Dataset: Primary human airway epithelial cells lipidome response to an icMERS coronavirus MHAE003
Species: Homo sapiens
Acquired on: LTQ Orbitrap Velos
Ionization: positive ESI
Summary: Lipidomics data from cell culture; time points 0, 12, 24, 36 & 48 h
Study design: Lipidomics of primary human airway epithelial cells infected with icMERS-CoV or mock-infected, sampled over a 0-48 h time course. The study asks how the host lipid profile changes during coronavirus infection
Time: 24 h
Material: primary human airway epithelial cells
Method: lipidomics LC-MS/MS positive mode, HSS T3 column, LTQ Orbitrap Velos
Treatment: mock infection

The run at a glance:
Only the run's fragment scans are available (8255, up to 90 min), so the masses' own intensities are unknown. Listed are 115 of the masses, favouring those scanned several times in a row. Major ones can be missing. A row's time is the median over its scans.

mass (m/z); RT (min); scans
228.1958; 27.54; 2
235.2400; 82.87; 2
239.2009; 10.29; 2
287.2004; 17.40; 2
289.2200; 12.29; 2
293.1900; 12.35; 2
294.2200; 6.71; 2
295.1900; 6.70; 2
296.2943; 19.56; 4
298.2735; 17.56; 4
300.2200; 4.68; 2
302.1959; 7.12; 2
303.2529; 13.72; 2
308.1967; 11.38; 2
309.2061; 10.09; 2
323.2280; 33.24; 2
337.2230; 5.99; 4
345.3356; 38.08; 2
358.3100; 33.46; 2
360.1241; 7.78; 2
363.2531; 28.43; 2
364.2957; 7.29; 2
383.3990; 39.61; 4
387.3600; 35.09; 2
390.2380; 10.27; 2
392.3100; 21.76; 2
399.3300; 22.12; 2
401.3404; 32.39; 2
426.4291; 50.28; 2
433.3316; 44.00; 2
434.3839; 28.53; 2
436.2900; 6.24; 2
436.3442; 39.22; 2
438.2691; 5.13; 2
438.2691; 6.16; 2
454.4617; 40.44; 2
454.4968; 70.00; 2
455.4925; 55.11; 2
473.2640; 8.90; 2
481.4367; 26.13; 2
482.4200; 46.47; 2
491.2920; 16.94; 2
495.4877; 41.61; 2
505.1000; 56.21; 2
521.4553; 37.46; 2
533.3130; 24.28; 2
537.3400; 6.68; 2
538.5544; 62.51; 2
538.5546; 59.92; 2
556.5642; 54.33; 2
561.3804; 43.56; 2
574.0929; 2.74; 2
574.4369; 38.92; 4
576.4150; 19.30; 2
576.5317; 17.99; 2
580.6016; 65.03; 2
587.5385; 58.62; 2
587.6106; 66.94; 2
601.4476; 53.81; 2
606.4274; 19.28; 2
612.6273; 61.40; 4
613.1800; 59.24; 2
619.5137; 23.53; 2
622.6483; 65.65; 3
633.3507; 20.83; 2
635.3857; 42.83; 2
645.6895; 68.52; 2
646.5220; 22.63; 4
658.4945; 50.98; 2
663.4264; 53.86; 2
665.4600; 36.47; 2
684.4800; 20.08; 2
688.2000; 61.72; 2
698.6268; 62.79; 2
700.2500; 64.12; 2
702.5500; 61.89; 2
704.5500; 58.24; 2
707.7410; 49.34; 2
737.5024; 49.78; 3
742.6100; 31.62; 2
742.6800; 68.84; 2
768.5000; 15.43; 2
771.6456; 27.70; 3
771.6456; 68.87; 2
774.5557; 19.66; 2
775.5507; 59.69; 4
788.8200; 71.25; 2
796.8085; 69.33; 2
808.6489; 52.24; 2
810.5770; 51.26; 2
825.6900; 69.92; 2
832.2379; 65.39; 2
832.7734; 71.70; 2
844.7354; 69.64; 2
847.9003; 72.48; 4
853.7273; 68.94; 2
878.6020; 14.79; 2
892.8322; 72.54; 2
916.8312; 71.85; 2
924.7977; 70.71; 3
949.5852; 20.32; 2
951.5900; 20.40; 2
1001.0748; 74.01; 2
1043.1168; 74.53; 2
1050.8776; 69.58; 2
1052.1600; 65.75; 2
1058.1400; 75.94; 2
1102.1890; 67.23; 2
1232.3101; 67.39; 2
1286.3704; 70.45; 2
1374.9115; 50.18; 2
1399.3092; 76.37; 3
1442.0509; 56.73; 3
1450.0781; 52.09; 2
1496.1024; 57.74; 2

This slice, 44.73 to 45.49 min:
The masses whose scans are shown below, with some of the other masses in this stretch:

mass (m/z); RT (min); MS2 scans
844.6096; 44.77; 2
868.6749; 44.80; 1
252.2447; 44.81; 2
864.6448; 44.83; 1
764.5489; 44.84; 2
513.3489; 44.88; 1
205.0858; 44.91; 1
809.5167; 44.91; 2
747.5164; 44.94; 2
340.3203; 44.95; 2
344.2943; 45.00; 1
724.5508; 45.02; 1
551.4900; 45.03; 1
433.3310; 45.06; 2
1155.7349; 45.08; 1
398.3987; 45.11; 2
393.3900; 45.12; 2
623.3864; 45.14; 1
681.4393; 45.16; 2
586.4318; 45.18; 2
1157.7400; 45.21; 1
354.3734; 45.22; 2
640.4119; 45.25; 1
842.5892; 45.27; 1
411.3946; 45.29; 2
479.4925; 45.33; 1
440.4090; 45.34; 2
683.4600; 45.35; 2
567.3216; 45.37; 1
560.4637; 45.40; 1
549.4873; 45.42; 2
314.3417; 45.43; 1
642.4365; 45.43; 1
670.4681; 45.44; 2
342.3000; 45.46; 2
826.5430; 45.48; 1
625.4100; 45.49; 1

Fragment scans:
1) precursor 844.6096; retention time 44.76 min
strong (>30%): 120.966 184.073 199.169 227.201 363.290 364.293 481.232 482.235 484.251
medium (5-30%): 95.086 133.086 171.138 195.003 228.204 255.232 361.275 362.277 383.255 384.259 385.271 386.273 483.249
Tentatively the lipid PS 40:2 (C46H86NO10P, [M+H]+). Estimated probability 0.58.
Annotated peaks: 383.255 C18H40O6P+ | 363.290 C23H39O3+ | 361.275 C23H37O3+ | 255.232 C16H31O2+ | 227.201 C14H27O2+ | 199.169 C12H23O2+ | 184.073 C5H15NO4P+ | 171.138 C10H19O2+ | 95.086 C7H11+

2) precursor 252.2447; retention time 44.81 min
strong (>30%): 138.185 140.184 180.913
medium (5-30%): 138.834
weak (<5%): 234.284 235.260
Composition C15H30N3+; not identified further. This scan alone may not settle the call. Much of the strong signal is not assigned to this ion.

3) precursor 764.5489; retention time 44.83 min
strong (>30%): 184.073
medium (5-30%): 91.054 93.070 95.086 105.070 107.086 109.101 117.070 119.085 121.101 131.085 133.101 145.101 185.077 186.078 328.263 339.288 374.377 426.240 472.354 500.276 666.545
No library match. No confident formula. Low-mass fragments fit 145.101 C11H13+, 133.101 C10H13+, 131.085 C10H11+, 121.101 C9H13+, 119.085 C9H11+, 117.070 C9H9+, 109.101 C8H13+, 107.086 C8H11+, 105.070 C8H9+, 95.086 C7H11+, 93.070 C7H9+, 91.054 C7H7+.

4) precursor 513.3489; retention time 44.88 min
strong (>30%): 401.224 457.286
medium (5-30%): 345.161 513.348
Ion formula probably C32H50O3P+. Estimated probability 0.72.
Ranked candidates for C32H49O3P [M+H]+: CC(C)COp1oc2c(C(C)(C)C)cc(C(C)(C)C)cc2c2cc(C(C)(C)C)cc(C(C)(C)C)c2o1, p=0.12 | CCCCOp1oc2c(C(C)(C)C)cc(C(C)(C)C)cc2c2cc(C(C)(C)C)cc(C(C)(C)C)c2o1 (in silico), p=0.08 | CC(C)COp1oc2c(CC(C)C)cc(CC(C)C)cc2c2cc(CC(C)C)cc(CC(C)C)c2o1, p=0.04 | other, p=0.76
Annotated peaks: 513.348 C32H50O3P+ (precursor) | 457.286 C28H42O3P+ | 401.224 C24H34O3P+ | 345.161 C20H26O3P+

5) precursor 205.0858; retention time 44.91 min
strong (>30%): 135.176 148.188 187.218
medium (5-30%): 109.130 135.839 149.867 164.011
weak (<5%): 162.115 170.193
Ion formula probably C12H13O3+. This scan alone may not settle the call. Much of the strong signal is not assigned to this ion.

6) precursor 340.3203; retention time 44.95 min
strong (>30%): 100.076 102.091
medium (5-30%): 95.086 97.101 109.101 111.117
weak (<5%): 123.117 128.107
C21H42NO2+; most likely C21H41NO2 as [M+H]+. No structure assigned. Estimated probability 0.71.
Annotated peaks: 128.107 C7H14NO+ | 111.117 C8H15+ | 109.101 C8H13+ | 102.091 C5H12NO+ | 100.076 C5H10NO+ | 97.101 C7H13+ | 95.086 C7H11+

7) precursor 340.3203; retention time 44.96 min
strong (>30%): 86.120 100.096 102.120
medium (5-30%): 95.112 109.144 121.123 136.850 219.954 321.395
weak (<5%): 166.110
Ion formula probably C21H42NO2+. Much of the strong signal is not assigned to this ion.

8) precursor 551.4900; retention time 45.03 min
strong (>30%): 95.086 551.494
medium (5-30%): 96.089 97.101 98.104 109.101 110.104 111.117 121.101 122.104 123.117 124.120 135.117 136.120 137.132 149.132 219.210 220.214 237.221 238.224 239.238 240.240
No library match. No confident formula. Low-mass fragments fit 149.132 C11H17+, 137.132 C10H17+, 135.117 C10H15+, 123.117 C9H15+, 121.101 C9H13+, 111.117 C8H15+, 109.101 C8H13+, 97.101 C7H13+, 95.086 C7H11+.

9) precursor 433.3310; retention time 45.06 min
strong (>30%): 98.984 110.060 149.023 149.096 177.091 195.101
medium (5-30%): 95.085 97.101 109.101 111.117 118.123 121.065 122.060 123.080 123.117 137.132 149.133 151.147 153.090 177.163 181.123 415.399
Ion formula probably C27H45O4+. This scan alone may not settle the call. Estimated probability 0.74.
Annotated peaks: 195.101 C11H15O3+ | 181.123 C11H17O2+ | 177.163 C13H21+ | 177.091 C11H13O2+ | 153.090 C9H13O2+ | 151.147 C11H19+ | 149.133 C11H17+ | 149.096 C10H13O+ | 149.023 C8H5O3+ | 137.132 C10H17+ | 123.117 C9H15+ | 123.080 C8H11O+ | 121.065 C8H9O+ | 111.117 C8H15+ | 109.101 C8H13+ | 97.101 C7H13+ | 95.085 C7H11+

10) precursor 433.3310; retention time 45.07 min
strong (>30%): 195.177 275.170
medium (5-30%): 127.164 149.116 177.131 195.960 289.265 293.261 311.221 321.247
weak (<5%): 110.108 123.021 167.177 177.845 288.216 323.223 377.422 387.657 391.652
Ion formula probably C27H45O4+. This scan alone may not settle the call. Much of the strong signal is not assigned to this ion.

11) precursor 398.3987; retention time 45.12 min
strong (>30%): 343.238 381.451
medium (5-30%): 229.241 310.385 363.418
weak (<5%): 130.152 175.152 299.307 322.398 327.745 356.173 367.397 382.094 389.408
Ion formula probably C25H52NO2+. Much of the strong signal is not assigned to this ion.

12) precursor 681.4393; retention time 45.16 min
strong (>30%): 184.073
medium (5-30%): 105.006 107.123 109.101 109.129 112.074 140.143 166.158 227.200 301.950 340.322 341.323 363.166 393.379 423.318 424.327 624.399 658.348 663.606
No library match. No confident formula. Low-mass fragments fit 140.143 C9H18N+, 109.101 C8H13+.

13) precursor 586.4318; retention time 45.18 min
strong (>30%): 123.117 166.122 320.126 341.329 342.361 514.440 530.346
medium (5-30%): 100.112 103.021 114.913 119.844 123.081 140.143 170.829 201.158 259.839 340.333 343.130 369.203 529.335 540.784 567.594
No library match. No confident formula. Low-mass fragments fit 140.143 C9H18N+, 123.117 C9H15+, 123.081 C8H11O+, 100.112 C6H14N+.

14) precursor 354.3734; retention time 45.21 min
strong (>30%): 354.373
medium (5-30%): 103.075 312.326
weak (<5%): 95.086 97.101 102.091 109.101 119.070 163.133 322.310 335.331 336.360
C23H48NO+; most likely C23H47NO as [M+H]+. No structure assigned. Estimated probability 0.90.
Ranked candidates for C23H47NO [M+H]+: N-propan-2-ylicosanamide, CCCCCCCCCCCCCCCCCCCC(=O)NC(C)C, p=0.12 | N-propylicosanamide, CCCCCCCCCCCCCCCCCCCC(=O)NCCC, p=0.03 | other, p=0.85
Annotated peaks: 354.373 C23H48NO+ (precursor) | 336.360 C23H46N+ | 312.326 C20H42NO+ | 109.101 C8H13+ | 102.091 C5H12NO+ | 97.101 C7H13+ | 95.086 C7H11+

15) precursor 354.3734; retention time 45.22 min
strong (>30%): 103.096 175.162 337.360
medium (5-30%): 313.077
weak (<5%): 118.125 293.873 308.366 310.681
Composition C23H48NO+; not identified further. This scan alone may not settle the call. Much of the strong signal is not assigned to this ion.

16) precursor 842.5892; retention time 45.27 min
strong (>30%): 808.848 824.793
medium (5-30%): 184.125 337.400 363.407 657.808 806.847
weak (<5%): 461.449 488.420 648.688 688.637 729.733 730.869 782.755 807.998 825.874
Ion formula probably C46H85NO10P+. This scan alone may not settle the call. Much of the strong signal is not assigned to this ion.

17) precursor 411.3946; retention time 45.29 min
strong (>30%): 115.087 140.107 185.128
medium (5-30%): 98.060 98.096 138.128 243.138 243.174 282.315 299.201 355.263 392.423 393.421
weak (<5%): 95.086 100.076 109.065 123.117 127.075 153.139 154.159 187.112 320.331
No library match. Formula candidates: C25H51N2O2+, score 0.11. Low-mass fragments fit 138.128 C9H16N+, 115.087 C5H11N2O+, 98.096 C6H12N+.

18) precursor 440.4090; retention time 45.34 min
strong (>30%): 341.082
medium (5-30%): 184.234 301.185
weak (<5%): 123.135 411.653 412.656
Composition C27H54NO3+; not identified further. This scan alone may not settle the call. Much of the strong signal is not assigned to this ion.

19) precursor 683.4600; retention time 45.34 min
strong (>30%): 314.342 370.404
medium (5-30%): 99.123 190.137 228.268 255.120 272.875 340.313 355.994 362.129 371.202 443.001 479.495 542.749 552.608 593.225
Tentatively the lipid PS 27:0 (C33H64NO10P, [M+NH4]+). Estimated probability 0.51.
Annotated peaks: 479.495 C31H63N2O+ | 370.404 C24H52NO+ | 314.342 C20H44NO+ | 255.120 C8H19N2O7+ | 228.268 C15H34N+

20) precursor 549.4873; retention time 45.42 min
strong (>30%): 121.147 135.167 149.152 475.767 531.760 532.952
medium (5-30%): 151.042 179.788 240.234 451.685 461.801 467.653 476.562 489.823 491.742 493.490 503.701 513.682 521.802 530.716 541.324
Composition C35H65O4+; not identified further. This scan alone may not settle the call.

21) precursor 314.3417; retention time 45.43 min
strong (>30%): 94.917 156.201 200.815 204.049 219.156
Ion formula probably C20H44NO+. This scan alone may not settle the call. Much of the strong signal is not assigned to this ion.

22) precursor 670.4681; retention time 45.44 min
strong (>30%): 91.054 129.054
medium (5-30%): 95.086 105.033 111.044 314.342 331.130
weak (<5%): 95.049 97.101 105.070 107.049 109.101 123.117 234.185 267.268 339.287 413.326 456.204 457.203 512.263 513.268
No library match. No confident formula. Low-mass fragments fit 95.086 C7H11+, 91.054 C7H7+. Often a marker: 91.054 (benzyl or tropylium); isomers are possible.

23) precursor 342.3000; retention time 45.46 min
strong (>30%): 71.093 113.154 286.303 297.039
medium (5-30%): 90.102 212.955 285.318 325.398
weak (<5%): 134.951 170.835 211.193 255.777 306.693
Composition C20H40NO3+; not identified further. This scan alone may not settle the call. Much of the strong signal is not assigned to this ion.

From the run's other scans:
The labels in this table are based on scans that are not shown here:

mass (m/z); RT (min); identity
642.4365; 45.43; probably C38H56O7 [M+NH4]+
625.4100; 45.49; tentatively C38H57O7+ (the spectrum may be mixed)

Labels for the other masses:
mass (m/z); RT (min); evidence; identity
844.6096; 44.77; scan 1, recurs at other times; tentatively PS 40:2, C46H86NO10P [M+H]+ (perhaps background, or a peak's tail)
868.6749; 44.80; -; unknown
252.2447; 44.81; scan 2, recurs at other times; probably C15H30N3+ (the spectrum may be mixed) (perhaps background, or a peak's tail)
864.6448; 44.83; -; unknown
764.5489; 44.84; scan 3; unknown
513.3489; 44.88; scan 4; tentatively C32H50O3P+
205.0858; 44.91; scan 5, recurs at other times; tentatively C12H13O3+ (the spectrum may be mixed) (perhaps background, or a peak's tail)
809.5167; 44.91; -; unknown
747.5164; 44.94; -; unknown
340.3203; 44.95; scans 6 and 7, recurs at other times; probably C21H41NO2 [M+H]+ (perhaps background, or a peak's tail)
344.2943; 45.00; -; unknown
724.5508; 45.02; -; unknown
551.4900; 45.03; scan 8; unknown
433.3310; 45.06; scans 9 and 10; tentatively C27H45O4+
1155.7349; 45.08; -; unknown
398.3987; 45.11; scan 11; tentatively C25H52NO2+ (the spectrum may be mixed)
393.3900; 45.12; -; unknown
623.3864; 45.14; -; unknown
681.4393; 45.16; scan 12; unknown
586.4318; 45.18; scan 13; unknown
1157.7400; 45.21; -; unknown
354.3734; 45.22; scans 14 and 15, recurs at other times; probably C23H47NO [M+H]+ (perhaps background, or a peak's tail)
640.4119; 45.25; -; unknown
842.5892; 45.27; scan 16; tentatively C46H85NO10P+ (the spectrum may be mixed)
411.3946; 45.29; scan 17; unknown
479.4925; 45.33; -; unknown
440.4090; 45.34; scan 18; probably C27H54NO3+ (the spectrum may be mixed)
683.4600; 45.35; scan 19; tentatively PS 27:0, C33H64NO10P [M+NH4]+
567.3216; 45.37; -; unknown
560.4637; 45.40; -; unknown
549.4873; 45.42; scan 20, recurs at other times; probably C35H65O4+ (perhaps background, or a peak's tail)
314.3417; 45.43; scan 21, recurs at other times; tentatively C20H44NO+ (the spectrum may be mixed) (perhaps background, or a peak's tail)
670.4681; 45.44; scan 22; unknown
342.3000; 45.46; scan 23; probably C20H40NO3+ (the spectrum may be mixed)
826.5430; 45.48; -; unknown